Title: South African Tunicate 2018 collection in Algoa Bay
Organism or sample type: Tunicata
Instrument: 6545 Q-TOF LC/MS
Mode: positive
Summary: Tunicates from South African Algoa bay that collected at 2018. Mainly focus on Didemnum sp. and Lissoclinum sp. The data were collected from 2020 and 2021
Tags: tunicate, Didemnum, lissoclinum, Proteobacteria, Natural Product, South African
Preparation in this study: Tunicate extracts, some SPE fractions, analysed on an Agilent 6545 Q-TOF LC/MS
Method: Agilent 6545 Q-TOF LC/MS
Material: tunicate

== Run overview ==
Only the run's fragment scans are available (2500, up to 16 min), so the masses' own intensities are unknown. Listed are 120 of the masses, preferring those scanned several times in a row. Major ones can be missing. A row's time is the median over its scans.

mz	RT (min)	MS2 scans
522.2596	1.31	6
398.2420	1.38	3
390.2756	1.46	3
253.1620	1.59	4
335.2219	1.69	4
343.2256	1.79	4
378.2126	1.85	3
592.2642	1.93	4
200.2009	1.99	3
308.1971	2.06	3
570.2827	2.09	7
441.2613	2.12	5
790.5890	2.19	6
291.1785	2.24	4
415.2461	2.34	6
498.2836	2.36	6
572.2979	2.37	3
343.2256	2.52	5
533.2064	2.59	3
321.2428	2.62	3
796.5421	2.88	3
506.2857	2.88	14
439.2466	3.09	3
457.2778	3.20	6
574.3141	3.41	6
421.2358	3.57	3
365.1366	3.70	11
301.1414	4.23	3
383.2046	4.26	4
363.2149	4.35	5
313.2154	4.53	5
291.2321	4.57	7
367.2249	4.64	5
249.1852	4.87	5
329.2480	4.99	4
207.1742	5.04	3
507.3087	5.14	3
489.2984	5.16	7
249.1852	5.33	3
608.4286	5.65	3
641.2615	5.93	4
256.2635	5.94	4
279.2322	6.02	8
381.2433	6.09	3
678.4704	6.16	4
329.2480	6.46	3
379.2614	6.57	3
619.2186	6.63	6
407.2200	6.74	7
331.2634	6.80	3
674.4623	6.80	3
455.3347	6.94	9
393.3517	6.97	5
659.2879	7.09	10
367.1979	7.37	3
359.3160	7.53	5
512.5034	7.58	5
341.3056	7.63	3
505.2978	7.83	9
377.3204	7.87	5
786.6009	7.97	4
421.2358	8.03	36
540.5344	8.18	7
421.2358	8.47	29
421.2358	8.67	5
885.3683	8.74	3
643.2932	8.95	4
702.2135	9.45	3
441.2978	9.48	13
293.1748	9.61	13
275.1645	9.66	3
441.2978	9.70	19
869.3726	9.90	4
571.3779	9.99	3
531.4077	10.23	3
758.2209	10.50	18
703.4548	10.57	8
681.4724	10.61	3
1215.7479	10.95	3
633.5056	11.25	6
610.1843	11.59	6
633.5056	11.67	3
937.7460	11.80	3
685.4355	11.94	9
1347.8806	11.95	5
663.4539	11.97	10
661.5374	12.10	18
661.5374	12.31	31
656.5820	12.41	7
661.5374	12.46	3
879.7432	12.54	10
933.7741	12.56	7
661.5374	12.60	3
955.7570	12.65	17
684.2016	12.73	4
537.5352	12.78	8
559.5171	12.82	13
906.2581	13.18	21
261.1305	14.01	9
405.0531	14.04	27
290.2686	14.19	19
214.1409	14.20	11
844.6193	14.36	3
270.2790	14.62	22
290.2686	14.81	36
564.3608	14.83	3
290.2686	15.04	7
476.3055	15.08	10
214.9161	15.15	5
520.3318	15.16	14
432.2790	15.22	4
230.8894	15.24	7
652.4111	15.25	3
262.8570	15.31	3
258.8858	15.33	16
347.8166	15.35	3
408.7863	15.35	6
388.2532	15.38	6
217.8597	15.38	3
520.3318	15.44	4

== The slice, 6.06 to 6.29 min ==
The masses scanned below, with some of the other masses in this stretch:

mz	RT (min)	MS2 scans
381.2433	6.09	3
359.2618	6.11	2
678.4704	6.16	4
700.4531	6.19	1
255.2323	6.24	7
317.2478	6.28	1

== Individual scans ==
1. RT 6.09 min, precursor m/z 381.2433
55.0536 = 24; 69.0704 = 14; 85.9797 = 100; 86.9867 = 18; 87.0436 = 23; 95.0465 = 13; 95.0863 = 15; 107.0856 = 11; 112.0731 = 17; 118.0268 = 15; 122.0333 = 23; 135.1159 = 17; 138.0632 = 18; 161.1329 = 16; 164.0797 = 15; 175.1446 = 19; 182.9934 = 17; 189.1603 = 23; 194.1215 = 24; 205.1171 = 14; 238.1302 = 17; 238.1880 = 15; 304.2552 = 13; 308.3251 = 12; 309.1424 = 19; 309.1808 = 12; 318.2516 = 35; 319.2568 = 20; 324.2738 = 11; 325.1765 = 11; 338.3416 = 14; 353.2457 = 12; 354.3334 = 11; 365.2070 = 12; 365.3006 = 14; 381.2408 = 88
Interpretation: Ion formula probably C25H33O3+. A better scan would help confirm this. Much of the strong signal is not assigned to this ion.

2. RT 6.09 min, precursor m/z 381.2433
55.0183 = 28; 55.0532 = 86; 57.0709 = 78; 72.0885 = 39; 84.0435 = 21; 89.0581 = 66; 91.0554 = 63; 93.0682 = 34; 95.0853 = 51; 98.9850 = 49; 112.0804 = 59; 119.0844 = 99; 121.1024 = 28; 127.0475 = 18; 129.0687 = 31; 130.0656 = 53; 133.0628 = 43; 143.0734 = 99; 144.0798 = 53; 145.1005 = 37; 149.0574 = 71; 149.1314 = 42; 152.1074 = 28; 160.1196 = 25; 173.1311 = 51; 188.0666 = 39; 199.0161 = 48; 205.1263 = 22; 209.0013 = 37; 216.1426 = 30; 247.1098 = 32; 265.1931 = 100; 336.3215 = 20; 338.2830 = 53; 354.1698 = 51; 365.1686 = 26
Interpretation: Ion formula probably C25H33O3+. A better scan would help confirm this. Much of the strong signal is not assigned to this ion.

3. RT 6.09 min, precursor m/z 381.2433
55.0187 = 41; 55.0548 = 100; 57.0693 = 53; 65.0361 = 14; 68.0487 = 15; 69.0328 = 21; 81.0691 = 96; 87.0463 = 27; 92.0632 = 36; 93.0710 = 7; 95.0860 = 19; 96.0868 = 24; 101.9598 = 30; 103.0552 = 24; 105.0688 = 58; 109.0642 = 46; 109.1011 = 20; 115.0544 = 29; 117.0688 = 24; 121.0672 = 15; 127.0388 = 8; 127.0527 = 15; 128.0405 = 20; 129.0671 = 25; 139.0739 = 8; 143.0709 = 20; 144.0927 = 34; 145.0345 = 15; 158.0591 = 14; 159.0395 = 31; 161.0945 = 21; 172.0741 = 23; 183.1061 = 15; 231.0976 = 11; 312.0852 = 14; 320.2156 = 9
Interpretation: Ion formula probably C25H33O3+.
Assigned peaks: 55.0187: C3H3O+; 55.0548: C4H7+; 57.0693: C4H9+; 69.0328: C4H5O+; 81.0691: C6H9+; 95.0860: C7H11+; 109.0642: C7H9O+; 109.1011: C8H13+; 115.0544: C9H7+; 117.0688: C9H9+; 127.0388: C6H7O3+; 143.0709: C7H11O3+; 144.0927: C11H12+•

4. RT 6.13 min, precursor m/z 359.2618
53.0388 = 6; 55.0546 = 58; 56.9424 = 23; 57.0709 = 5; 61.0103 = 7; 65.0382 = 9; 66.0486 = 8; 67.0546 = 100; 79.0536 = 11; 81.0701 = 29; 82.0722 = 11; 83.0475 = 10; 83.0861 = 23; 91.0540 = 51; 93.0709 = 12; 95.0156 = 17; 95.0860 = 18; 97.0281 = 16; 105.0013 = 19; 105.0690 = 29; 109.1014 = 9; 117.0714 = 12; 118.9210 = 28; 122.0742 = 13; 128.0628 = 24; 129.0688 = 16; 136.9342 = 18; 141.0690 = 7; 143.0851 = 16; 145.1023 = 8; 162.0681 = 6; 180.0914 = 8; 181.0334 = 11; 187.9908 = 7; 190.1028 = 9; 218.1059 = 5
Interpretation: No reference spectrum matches. Candidate ion formulas, none certain: C20H39O3S+, score 0.37. Fragments with one fitting formula: 143.0851 C11H11+, 141.0690 C11H9+, 109.1014 C8H13+, 105.0690 C8H9+, 95.0860 C7H11+, 91.0540 C7H7+, 83.0861 C6H11+, 81.0701 C6H9+, 79.0536 C6H7+, 67.0546 C5H7+, 65.0382 C5H5+, 55.0546 C4H7+, 53.0388 C4H5+. Commonly read as 91.0540 (benzyl or tropylium), though other structures fit.

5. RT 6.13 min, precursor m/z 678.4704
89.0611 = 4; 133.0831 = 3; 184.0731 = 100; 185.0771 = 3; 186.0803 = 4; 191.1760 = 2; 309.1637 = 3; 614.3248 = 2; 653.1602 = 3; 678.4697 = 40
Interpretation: The ion is C35H69NO9P+. Likely class: Glycerophospholipids. A better scan would help confirm this.
Assigned peaks: 184.0731: C5H15NO4P+; 678.4697: C35H69NO9P+ precursor

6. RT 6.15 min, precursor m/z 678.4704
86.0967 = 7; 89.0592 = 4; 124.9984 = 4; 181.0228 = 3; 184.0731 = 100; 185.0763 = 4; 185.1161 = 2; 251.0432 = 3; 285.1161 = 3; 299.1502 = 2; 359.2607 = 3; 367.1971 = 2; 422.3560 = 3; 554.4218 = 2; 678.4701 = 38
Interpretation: The ion is C35H69NO9P+. Likely class: Glycerophospholipids.
Assigned peaks: 86.0967: C5H12N+; 184.0731: C5H15NO4P+; 678.4701: C35H69NO9P+ precursor

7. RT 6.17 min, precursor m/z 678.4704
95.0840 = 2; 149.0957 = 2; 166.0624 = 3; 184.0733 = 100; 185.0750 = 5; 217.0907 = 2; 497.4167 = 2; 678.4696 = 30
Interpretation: Ion formula probably C35H69NO9P+. Likely class: Glycerophospholipids.
Assigned peaks: 184.0733: C5H15NO4P+; 678.4696: C35H69NO9P+ precursor

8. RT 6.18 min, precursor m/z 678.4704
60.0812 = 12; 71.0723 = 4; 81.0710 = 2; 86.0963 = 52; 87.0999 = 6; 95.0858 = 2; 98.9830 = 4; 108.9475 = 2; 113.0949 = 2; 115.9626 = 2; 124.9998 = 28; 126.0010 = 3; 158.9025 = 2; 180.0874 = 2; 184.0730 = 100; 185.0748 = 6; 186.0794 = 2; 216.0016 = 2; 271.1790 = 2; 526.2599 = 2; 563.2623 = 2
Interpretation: The ion is C35H69NO9P+.
Assigned peaks: 60.0812: C3H10N+; 86.0963: C5H12N+; 124.9998: C2H6O4P+; 184.0730: C5H15NO4P+

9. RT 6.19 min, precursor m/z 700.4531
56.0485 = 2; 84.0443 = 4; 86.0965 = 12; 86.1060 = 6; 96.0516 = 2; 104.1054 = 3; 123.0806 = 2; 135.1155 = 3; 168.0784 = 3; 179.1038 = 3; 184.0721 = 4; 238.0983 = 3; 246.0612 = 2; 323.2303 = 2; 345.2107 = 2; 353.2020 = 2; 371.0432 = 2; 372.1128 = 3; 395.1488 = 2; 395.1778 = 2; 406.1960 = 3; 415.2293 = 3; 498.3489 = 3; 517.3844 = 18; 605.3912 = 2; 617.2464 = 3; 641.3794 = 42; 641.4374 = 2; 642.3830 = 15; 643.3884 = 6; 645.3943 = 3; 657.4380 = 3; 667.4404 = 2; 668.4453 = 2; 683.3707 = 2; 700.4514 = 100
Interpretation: Tentatively the lipid PC 27:1;O (C35H68NO9P, [M+Na]+).
Assigned peaks: 56.0485: C3H6N+; 84.0443: C4H6NO+; 86.0965: C5H12N+; 123.0806: C8H11O+; 179.1038: C9H16NaO2+; 406.1960: C16H34NNaO7P+; 517.3844: C30H54NaO5+ (loss of C5H14NO4P); 641.3794: C32H59NaO9P+ (loss of C3H9N); 700.4514: C35H68NNaO9P+ precursor

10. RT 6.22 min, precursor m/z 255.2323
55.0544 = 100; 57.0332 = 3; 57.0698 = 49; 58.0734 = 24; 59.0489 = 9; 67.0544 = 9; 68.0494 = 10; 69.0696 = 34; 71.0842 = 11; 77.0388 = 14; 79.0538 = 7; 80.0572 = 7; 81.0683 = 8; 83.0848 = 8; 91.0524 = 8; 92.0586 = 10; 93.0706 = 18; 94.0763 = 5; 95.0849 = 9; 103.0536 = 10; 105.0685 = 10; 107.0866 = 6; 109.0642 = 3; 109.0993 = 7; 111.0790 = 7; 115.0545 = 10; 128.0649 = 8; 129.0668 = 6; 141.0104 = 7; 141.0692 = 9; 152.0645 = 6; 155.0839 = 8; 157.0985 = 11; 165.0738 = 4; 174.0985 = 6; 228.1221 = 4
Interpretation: Likely formula C16H30O2 ([M+H]+, ion C16H31O2+). Likely class: Fatty Acyls.
Assigned peaks: 55.0544: C4H7+; 57.0698: C4H9+ (loss of C12H22O2); 59.0489: C3H7O+ (loss of C13H24O); 67.0544: C5H7+ (loss of C11H24O2); 69.0696: C5H9+ (loss of C11H22O2); 77.0388: C6H5+; 79.0538: C6H7+; 83.0848: C6H11+ (loss of C10H20O2); 93.0706: C7H9+; 95.0849: C7H11+ (loss of C9H20O2)

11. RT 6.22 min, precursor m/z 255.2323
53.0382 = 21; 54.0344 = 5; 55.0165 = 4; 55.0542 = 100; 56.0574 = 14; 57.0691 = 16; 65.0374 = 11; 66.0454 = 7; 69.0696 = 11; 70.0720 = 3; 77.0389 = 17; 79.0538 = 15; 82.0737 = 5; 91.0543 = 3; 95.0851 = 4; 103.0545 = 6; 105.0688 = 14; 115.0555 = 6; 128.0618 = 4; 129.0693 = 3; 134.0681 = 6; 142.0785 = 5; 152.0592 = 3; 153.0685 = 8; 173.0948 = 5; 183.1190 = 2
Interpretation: Likely formula C16H30O2 ([M+H]+, ion C16H31O2+). Likely class: Fatty Acyls.
Assigned peaks: 53.0382: C4H5+; 55.0542: C4H7+; 57.0691: C4H9+ (loss of C12H22O2); 69.0696: C5H9+ (loss of C11H22O2); 77.0389: C6H5+; 79.0538: C6H7+; 95.0851: C7H11+ (loss of C9H20O2); 105.0688: C8H9+

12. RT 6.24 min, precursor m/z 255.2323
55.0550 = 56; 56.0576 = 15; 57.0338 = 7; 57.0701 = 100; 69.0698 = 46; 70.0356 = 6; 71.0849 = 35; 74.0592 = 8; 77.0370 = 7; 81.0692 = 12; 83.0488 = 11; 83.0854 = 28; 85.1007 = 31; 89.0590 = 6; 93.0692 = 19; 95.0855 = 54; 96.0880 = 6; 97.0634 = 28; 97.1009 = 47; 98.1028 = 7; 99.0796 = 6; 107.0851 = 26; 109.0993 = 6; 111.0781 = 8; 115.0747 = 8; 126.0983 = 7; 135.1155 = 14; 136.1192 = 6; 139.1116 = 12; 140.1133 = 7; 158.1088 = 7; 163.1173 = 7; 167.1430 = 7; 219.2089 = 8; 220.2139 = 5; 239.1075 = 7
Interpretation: The ion is C16H31O2+. Likely class: Fatty Acyls.
Assigned peaks: 55.0550: C4H7+; 57.0338: C3H5O+ (loss of C13H26O); 57.0701: C4H9+ (loss of C12H22O2); 69.0698: C5H9+ (loss of C11H22O2); 71.0849: C5H11+ (loss of C11H20O2); 81.0692: C6H9+ (loss of C10H22O2); 83.0488: C5H7O+ (loss of C11H24O); 83.0854: C6H11+ (loss of C10H20O2); 85.1007: C6H13+ (loss of C10H18O2); 93.0692: C7H9+; 95.0855: C7H11+ (loss of C9H20O2); 97.1009: C7H13+ (loss of C9H18O2); 99.0796: C6H11O+ (loss of C10H20O); 107.0851: C8H11+; 115.0747: C6H11O2+ (loss of C10H20); 139.1116: C9H15O+ (loss of C7H16O); 167.1430: C11H19O+ (loss of C5H12O)

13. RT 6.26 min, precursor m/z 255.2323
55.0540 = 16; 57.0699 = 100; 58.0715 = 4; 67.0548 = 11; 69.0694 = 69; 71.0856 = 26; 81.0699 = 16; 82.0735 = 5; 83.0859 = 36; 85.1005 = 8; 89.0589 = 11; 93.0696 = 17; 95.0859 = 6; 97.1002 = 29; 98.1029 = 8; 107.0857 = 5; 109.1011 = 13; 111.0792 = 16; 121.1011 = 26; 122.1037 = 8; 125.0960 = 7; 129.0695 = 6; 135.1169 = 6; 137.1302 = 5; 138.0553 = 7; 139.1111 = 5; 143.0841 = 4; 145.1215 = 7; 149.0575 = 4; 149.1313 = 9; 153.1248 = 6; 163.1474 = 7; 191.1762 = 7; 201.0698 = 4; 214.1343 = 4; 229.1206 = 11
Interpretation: The ion is C16H31O2+.
Assigned peaks: 55.0540: C4H7+; 57.0699: C4H9+ (loss of C12H22O2); 67.0548: C5H7+ (loss of C11H24O2); 69.0694: C5H9+ (loss of C11H22O2); 71.0856: C5H11+ (loss of C11H20O2); 81.0699: C6H9+ (loss of C10H22O2); 83.0859: C6H11+ (loss of C10H20O2); 85.1005: C6H13+ (loss of C10H18O2); 93.0696: C7H9+; 95.0859: C7H11+ (loss of C9H20O2); 97.1002: C7H13+ (loss of C9H18O2); 107.0857: C8H11+; 109.1011: C8H13+ (loss of C8H18O2); 121.1011: C9H13+; 125.0960: C8H13O+ (loss of C8H18O); 135.1169: C10H15+; 139.1111: C9H15O+ (loss of C7H16O); 145.1215: C8H17O2+ (loss of C8H14)

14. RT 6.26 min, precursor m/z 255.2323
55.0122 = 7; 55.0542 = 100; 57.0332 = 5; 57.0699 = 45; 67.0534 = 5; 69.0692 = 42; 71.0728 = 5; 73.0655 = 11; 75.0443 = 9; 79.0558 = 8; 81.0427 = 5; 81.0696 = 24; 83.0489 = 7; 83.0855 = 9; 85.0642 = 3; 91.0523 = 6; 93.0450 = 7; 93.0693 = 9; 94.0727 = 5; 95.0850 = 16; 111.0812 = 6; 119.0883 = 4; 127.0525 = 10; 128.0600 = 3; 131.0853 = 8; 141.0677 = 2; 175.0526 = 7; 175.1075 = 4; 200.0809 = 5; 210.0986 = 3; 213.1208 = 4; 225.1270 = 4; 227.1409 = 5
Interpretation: Likely formula C16H30O2 ([M+H]+, ion C16H31O2+).
Assigned peaks: 55.0542: C4H7+; 57.0332: C3H5O+ (loss of C13H26O); 57.0699: C4H9+ (loss of C12H22O2); 67.0534: C5H7+ (loss of C11H24O2); 69.0692: C5H9+ (loss of C11H22O2); 73.0655: C4H9O+ (loss of C12H22O); 75.0443: C3H7O2+ (loss of C13H24); 81.0696: C6H9+ (loss of C10H22O2); 83.0489: C5H7O+ (loss of C11H24O); 83.0855: C6H11+ (loss of C10H20O2); 93.0693: C7H9+; 95.0850: C7H11+ (loss of C9H20O2); 111.0812: C7H11O+ (loss of C9H20O)

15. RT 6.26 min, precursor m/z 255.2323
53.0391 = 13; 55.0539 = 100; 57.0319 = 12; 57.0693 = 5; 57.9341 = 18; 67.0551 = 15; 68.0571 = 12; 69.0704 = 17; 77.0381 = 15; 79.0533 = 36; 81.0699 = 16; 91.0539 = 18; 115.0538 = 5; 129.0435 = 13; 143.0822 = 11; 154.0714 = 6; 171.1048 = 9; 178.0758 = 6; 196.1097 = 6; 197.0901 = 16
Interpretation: Likely formula C16H30O2 ([M+H]+, ion C16H31O2+). Likely class: Fatty Acyls.
Assigned peaks: 53.0391: C4H5+; 55.0539: C4H7+; 57.0693: C4H9+ (loss of C12H22O2); 67.0551: C5H7+ (loss of C11H24O2); 69.0704: C5H9+ (loss of C11H22O2); 77.0381: C6H5+; 79.0533: C6H7+; 81.0699: C6H9+ (loss of C10H22O2); 91.0539: C7H7+

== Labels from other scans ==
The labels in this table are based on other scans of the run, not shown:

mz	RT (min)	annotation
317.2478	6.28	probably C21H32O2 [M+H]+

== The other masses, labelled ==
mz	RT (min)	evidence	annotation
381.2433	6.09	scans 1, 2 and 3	tentatively C25H33O3+ (the spectrum may be mixed)
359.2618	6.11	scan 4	unlabelled
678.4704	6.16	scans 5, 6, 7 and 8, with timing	probably [M+H]+ of the molecule that gives 700.4531 (tentatively PC 27:1;O)
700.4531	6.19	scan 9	tentatively PC 27:1;O, C35H68NO9P [M+Na]+
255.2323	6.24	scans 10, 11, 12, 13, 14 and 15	probably C16H30O2 [M+H]+

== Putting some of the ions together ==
- At 6.19 min, 2 masses probably come from one molecule, tentatively PC 27:1;O (C35H68NO9P): 700.4531 [M+Na]+ and 678.4704 [M+H]+.